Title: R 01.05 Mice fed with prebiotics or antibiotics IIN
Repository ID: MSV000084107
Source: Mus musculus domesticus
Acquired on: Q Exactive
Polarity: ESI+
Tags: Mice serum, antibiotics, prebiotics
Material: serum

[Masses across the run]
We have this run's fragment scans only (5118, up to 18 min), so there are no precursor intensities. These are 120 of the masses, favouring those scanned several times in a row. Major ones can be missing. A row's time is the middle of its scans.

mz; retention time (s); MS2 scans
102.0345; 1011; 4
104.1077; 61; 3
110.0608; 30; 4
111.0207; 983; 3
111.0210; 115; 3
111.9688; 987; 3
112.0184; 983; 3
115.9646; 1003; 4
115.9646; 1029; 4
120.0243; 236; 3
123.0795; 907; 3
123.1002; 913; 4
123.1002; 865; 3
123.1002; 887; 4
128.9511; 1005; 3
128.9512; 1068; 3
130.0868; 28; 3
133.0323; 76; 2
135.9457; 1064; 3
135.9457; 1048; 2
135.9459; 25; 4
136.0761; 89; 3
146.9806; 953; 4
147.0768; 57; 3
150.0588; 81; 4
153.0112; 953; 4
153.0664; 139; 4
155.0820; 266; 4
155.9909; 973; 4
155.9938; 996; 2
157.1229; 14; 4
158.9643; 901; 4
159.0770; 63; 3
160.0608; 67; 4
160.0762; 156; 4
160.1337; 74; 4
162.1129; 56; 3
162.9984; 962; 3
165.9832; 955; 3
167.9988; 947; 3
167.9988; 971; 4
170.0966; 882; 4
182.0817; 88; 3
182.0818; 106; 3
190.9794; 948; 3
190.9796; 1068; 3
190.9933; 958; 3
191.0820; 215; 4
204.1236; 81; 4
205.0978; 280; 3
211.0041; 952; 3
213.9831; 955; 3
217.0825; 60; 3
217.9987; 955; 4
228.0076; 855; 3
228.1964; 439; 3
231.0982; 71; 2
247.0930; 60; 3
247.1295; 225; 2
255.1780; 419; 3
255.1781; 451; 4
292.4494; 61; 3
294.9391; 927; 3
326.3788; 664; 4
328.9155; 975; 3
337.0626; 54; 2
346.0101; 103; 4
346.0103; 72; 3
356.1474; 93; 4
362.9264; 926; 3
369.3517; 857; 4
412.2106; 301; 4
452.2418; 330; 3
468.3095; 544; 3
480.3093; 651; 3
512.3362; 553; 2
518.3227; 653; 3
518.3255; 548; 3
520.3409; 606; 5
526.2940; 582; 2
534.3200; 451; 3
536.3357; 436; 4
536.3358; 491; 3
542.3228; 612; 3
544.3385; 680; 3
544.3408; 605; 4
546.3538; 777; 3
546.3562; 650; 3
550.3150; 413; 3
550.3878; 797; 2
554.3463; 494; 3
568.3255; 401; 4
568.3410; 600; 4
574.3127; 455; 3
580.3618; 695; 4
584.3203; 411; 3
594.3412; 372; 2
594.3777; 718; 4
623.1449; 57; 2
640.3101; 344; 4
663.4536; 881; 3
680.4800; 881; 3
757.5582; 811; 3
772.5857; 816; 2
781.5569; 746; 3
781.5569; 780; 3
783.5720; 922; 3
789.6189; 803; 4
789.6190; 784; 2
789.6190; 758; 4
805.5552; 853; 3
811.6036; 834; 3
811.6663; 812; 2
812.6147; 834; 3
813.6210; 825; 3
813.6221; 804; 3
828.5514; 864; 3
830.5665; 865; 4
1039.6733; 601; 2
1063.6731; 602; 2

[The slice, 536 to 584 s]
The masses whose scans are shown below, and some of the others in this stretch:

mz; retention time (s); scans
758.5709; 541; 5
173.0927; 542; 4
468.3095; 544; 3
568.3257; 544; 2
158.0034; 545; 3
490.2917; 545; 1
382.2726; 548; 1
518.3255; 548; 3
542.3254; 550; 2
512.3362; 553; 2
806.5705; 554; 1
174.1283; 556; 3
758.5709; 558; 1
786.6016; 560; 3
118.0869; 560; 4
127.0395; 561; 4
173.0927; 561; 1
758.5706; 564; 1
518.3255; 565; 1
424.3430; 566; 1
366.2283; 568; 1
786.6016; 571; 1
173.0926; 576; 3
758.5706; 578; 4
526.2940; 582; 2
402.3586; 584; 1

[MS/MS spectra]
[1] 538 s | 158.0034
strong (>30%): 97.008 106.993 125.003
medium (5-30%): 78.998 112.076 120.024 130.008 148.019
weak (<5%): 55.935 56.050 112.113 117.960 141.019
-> Mass differences fit CO to 130.008.

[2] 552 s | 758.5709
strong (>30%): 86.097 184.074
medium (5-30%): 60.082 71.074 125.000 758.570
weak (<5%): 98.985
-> PC 34:2, C42H80NO8P, [M+H]+; phosphatidylcholine by its class-specific fragments.
Peak formulas, by exact mass: 758.570: precursor; 184.074: C5H15NO4P+; 125.000: C2H6O4P+; 86.097: C5H12N+; 60.082: C3H10N+

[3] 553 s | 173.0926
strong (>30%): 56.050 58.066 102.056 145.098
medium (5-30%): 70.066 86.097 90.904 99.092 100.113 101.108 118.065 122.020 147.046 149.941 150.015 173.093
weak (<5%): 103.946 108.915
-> Composition C7H13N2O3+; not identified further. (p = 0.99).
Peak formulas, by exact mass: 173.093: precursor; 145.098: C6H13N2O2+ (CO lost); 102.056: C4H8NO2+ (C3H5NO lost); 101.108: C5H13N2+ (C2O3 lost); 99.092: C5H11N2+ (C2H2O3 lost); 86.097: C5H12N+ (C2HNO3 lost); 70.066: C4H8N+; 58.066: C3H8N+; 56.050: C3H6N+

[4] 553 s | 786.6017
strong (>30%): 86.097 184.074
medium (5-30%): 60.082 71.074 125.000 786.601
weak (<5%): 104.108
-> phosphatidylcholine; PC 36:2; C44H84NO8P; [M+H]+.
Peak formulas, by exact mass: 786.601: precursor; 184.074: C5H15NO4P+; 125.000: C2H6O4P+; 86.097: C5H12N+; 60.082: C3H10N+

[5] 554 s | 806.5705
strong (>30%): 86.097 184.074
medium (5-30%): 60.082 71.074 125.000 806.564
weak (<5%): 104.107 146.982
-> Lipid PC 38:6 (C46H80NO8P, [M+H]+); chains and positions are not fixed. (p = 0.98).
Peak formulas, by exact mass: 184.074: C5H15NO4P+; 125.000: C2H6O4P+; 86.097: C5H12N+; 60.082: C3H10N+

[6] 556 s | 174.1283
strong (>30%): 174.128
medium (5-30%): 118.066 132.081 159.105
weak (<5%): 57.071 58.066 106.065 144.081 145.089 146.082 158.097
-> [M+H]+ of 2,2,4-Trimethyl-1,2-dihydroquinoline (C12H15N); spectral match. CC1=CC(C)(C)Nc2ccccc21.
Peak formulas, by exact mass: 174.128: precursor; 159.105: C11H13N+•; 158.097: C11H12N+ (CH4 lost); 145.089: C10H11N+•; 132.081: C9H10N+ (C3H6 lost); 118.066: C8H8N+ (C4H8 lost)

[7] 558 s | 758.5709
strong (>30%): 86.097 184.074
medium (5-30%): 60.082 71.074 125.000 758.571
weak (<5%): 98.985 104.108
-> Level 3: PC 34:2 | C42H80NO8P | [M+H]+.
Peak formulas, by exact mass: 758.571: precursor; 184.074: C5H15NO4P+; 125.000: C2H6O4P+; 86.097: C5H12N+; 60.082: C3H10N+

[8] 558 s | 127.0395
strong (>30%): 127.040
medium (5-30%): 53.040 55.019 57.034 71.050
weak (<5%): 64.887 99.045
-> Composition C6H7O3+; not identified further. (p = 1.00).
Peak formulas, by exact mass: 127.040: precursor; 99.045: C5H7O2+ (CO lost); 71.050: C4H7O+ (C2O2 lost); 57.034: C3H5O+ (C3H2O2 lost); 55.019: C3H3O+ (C3H4O2 lost); 53.040: C4H5+ (C2H2O3 lost)

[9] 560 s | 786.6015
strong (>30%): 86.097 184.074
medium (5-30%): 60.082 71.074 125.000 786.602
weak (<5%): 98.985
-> Level 3: PC 36:2 | C44H84NO8P | [M+H]+.
Peak formulas, by exact mass: 786.602: precursor; 184.074: C5H15NO4P+; 125.000: C2H6O4P+; 86.097: C5H12N+; 60.082: C3H10N+

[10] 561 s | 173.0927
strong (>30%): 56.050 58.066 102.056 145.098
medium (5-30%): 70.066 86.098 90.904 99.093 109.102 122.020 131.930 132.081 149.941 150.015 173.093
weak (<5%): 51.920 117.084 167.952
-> Composition C7H13N2O3+; not identified further. (p = 0.99).
Peak formulas, by exact mass: 173.093: precursor; 145.098: C6H13N2O2+ (CO lost); 102.056: C4H8NO2+ (C3H5NO lost); 99.093: C5H11N2+ (C2H2O3 lost); 86.098: C5H12N+ (C2HNO3 lost); 70.066: C4H8N+; 58.066: C3H8N+; 56.050: C3H6N+

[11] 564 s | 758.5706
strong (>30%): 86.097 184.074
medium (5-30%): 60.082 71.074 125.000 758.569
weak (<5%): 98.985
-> Level 3: PC 34:2 | C42H80NO8P | [M+H]+.
Peak formulas, by exact mass: 758.569: precursor; 184.074: C5H15NO4P+; 125.000: C2H6O4P+; 86.097: C5H12N+; 60.082: C3H10N+

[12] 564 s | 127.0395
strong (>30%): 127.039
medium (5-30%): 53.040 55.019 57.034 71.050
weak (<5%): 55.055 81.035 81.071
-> Composition C6H7O3+; not identified further. (p = 1.00).
Peak formulas, by exact mass: 127.039: precursor; 81.035: C5H5O+ (CH2O2 lost); 71.050: C4H7O+ (C2O2 lost); 57.034: C3H5O+ (C3H2O2 lost); 55.055: C4H7+ (C2O3 lost); 55.019: C3H3O+ (C3H4O2 lost); 53.040: C4H5+ (C2H2O3 lost)

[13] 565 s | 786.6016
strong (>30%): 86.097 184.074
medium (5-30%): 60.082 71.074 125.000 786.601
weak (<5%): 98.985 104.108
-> PC 36:2, C44H84NO8P, [M+H]+; phosphatidylcholine by its class-specific fragments.
Peak formulas, by exact mass: 786.601: precursor; 184.074: C5H15NO4P+; 125.000: C2H6O4P+; 104.108: C5H14NO+; 86.097: C5H12N+; 60.082: C3H10N+

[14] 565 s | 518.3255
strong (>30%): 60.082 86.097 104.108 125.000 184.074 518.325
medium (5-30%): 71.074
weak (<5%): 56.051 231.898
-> Fragments are those of a lysophosphatidylcholine. Mass fits LPC 18:3, C26H48NO7P, as [M+H]+.
Peak formulas, by exact mass: 518.325: precursor; 184.074: C5H15NO4P+; 125.000: C2H6O4P+; 104.108: C5H14NO+; 86.097: C5H12N+; 60.082: C3H10N+; 56.051: C3H6N+

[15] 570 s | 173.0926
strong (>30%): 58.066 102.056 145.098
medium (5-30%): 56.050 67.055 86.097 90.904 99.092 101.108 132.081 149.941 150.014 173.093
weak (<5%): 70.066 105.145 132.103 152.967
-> Composition C7H13N2O3+; not identified further. (p = 0.99).
Peak formulas, by exact mass: 173.093: precursor; 145.098: C6H13N2O2+ (CO lost); 102.056: C4H8NO2+ (C3H5NO lost); 101.108: C5H13N2+ (C2O3 lost); 99.092: C5H11N2+ (C2H2O3 lost); 86.097: C5H12N+ (C2HNO3 lost); 70.066: C4H8N+; 67.055: C5H7+; 58.066: C3H8N+; 56.050: C3H6N+

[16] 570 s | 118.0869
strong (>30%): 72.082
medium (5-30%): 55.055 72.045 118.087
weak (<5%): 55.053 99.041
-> Composition C5H12NO2+; not identified further. (p = 1.00).
Peak formulas, by exact mass: 118.087: precursor; 72.082: C4H10N+ (CH2O2 lost); 72.045: C3H6NO+ (C2H6O lost); 55.055: C4H7+ (CH5NO2 lost)

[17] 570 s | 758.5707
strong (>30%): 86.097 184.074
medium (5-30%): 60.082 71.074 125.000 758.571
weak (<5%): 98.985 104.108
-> Fragments are those of a phosphatidylcholine. Mass fits PC 34:2, C42H80NO8P, as [M+H]+. Only the total of carbons and double bonds is known.
Peak formulas, by exact mass: 758.571: precursor; 184.074: C5H15NO4P+; 125.000: C2H6O4P+; 86.097: C5H12N+; 60.082: C3H10N+

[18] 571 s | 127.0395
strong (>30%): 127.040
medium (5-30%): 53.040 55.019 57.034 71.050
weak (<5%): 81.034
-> Composition C6H7O3+; not identified further. (p = 1.00).
Peak formulas, by exact mass: 127.040: precursor; 81.034: C5H5O+ (CH2O2 lost); 71.050: C4H7O+ (C2O2 lost); 57.034: C3H5O+ (C3H2O2 lost); 55.019: C3H3O+ (C3H4O2 lost); 53.040: C4H5+ (C2H2O3 lost)

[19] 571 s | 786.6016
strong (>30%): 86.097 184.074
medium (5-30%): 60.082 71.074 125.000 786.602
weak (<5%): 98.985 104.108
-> Lipid: PC 36:2 (C44H84NO8P, [M+H]+).
Peak formulas, by exact mass: 786.602: precursor; 184.074: C5H15NO4P+; 125.000: C2H6O4P+; 86.097: C5H12N+; 60.082: C3H10N+

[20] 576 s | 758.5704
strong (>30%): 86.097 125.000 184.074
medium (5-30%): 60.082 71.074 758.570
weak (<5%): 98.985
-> Lipid: PC 34:2 (C42H80NO8P, [M+H]+).
Peak formulas, by exact mass: 758.570: precursor; 184.074: C5H15NO4P+; 125.000: C2H6O4P+; 98.985: H4O4P+; 86.097: C5H12N+; 60.082: C3H10N+

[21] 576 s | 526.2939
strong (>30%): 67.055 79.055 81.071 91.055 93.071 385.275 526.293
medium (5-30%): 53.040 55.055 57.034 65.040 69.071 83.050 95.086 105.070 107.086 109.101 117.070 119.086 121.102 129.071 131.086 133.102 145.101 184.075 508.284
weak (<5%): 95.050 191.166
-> Composition C27H45NO7P+; not identified further. (p = 1.00).
Peak formulas, by exact mass: 526.293: precursor; 508.284: C27H43NO6P+ (H2O lost); 191.166: C10H23O3+; 184.075: C5H15NO4P+; 145.101: C11H13+; 133.102: C10H13+; 131.086: C10H11+; 129.071: C10H9+; 121.102: C9H13+; 119.086: C9H11+; 117.070: C9H9+; 109.101: C8H13+; 107.086: C8H11+; 105.070: C8H9+; 95.086: C7H11+; 95.050: C6H7O+; 93.071: C7H9+; 91.055: C7H7+; 83.050: C5H7O+; 81.071: C6H9+; 79.055: C6H7+; 69.071: C5H9+; 67.055: C5H7+; 65.040: C5H5+; 57.034: C3H5O+; 55.055: C4H7+; 53.040: C4H5+

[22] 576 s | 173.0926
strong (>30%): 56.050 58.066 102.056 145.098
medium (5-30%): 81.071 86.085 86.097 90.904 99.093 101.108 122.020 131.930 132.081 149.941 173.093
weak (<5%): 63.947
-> Composition C7H13N2O3+; not identified further. (p = 0.99).
Peak formulas, by exact mass: 173.093: precursor; 145.098: C6H13N2O2+ (CO lost); 102.056: C4H8NO2+ (C3H5NO lost); 101.108: C5H13N2+ (C2O3 lost); 99.093: C5H11N2+ (C2H2O3 lost); 86.097: C5H12N+ (C2HNO3 lost); 81.071: C6H9+ (CH4N2O3 lost); 58.066: C3H8N+; 56.050: C3H6N+

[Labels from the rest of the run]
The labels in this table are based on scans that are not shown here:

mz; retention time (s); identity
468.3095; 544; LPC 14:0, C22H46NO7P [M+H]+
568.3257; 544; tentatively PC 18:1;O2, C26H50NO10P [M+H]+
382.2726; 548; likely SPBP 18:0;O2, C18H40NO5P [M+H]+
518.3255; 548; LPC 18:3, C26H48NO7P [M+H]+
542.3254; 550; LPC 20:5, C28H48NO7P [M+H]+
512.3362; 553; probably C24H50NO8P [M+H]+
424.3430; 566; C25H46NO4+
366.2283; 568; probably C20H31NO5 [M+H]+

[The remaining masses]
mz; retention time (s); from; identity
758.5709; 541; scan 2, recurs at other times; PC 34:2, C42H80NO8P [M+H]+ (perhaps background, or a peak's tail)
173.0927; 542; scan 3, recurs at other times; C7H13N2O3+ (perhaps background, or a peak's tail)
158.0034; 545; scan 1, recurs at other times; unassigned (perhaps background, or a peak's tail)
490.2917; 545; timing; probably [M+Na]+ of the molecule that gives 468.3095 (LPC 14:0)
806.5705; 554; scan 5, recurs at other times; PC 38:6, C46H80NO8P [M+H]+ (perhaps background, or a peak's tail)
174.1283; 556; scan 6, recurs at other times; putatively 2,2,4-Trimethyl-1,2-dihydroquinoline, C12H15N [M+H]+, usually a lab contaminant (perhaps background, or a peak's tail)
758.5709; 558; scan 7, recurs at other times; PC 34:2, C42H80NO8P [M+H]+ (perhaps background, or a peak's tail)
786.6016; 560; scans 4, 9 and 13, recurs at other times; PC 36:2, C44H84NO8P [M+H]+ (perhaps background, or a peak's tail)
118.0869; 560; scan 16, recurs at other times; C5H12NO2+ (perhaps background, or a peak's tail)
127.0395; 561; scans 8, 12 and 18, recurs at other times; C6H7O3+ (perhaps background, or a peak's tail)
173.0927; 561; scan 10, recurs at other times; C7H13N2O3+ (perhaps background, or a peak's tail)
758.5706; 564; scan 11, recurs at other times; PC 34:2, C42H80NO8P [M+H]+ (perhaps background, or a peak's tail)
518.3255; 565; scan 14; LPC 18:3, C26H48NO7P [M+H]+
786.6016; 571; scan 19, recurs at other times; PC 36:2, C44H84NO8P [M+H]+ (perhaps background, or a peak's tail)
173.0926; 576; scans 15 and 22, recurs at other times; C7H13N2O3+ (perhaps background, or a peak's tail)
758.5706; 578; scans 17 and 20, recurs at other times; PC 34:2, C42H80NO8P [M+H]+ (perhaps background, or a peak's tail)
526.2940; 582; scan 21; C27H45NO7P+
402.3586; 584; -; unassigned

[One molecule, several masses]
- At 544 s, 2 masses probably come from one molecule, LPC 14:0 (C22H46NO7P): 468.3095 [M+H]+ and 490.2917 [M+Na]+.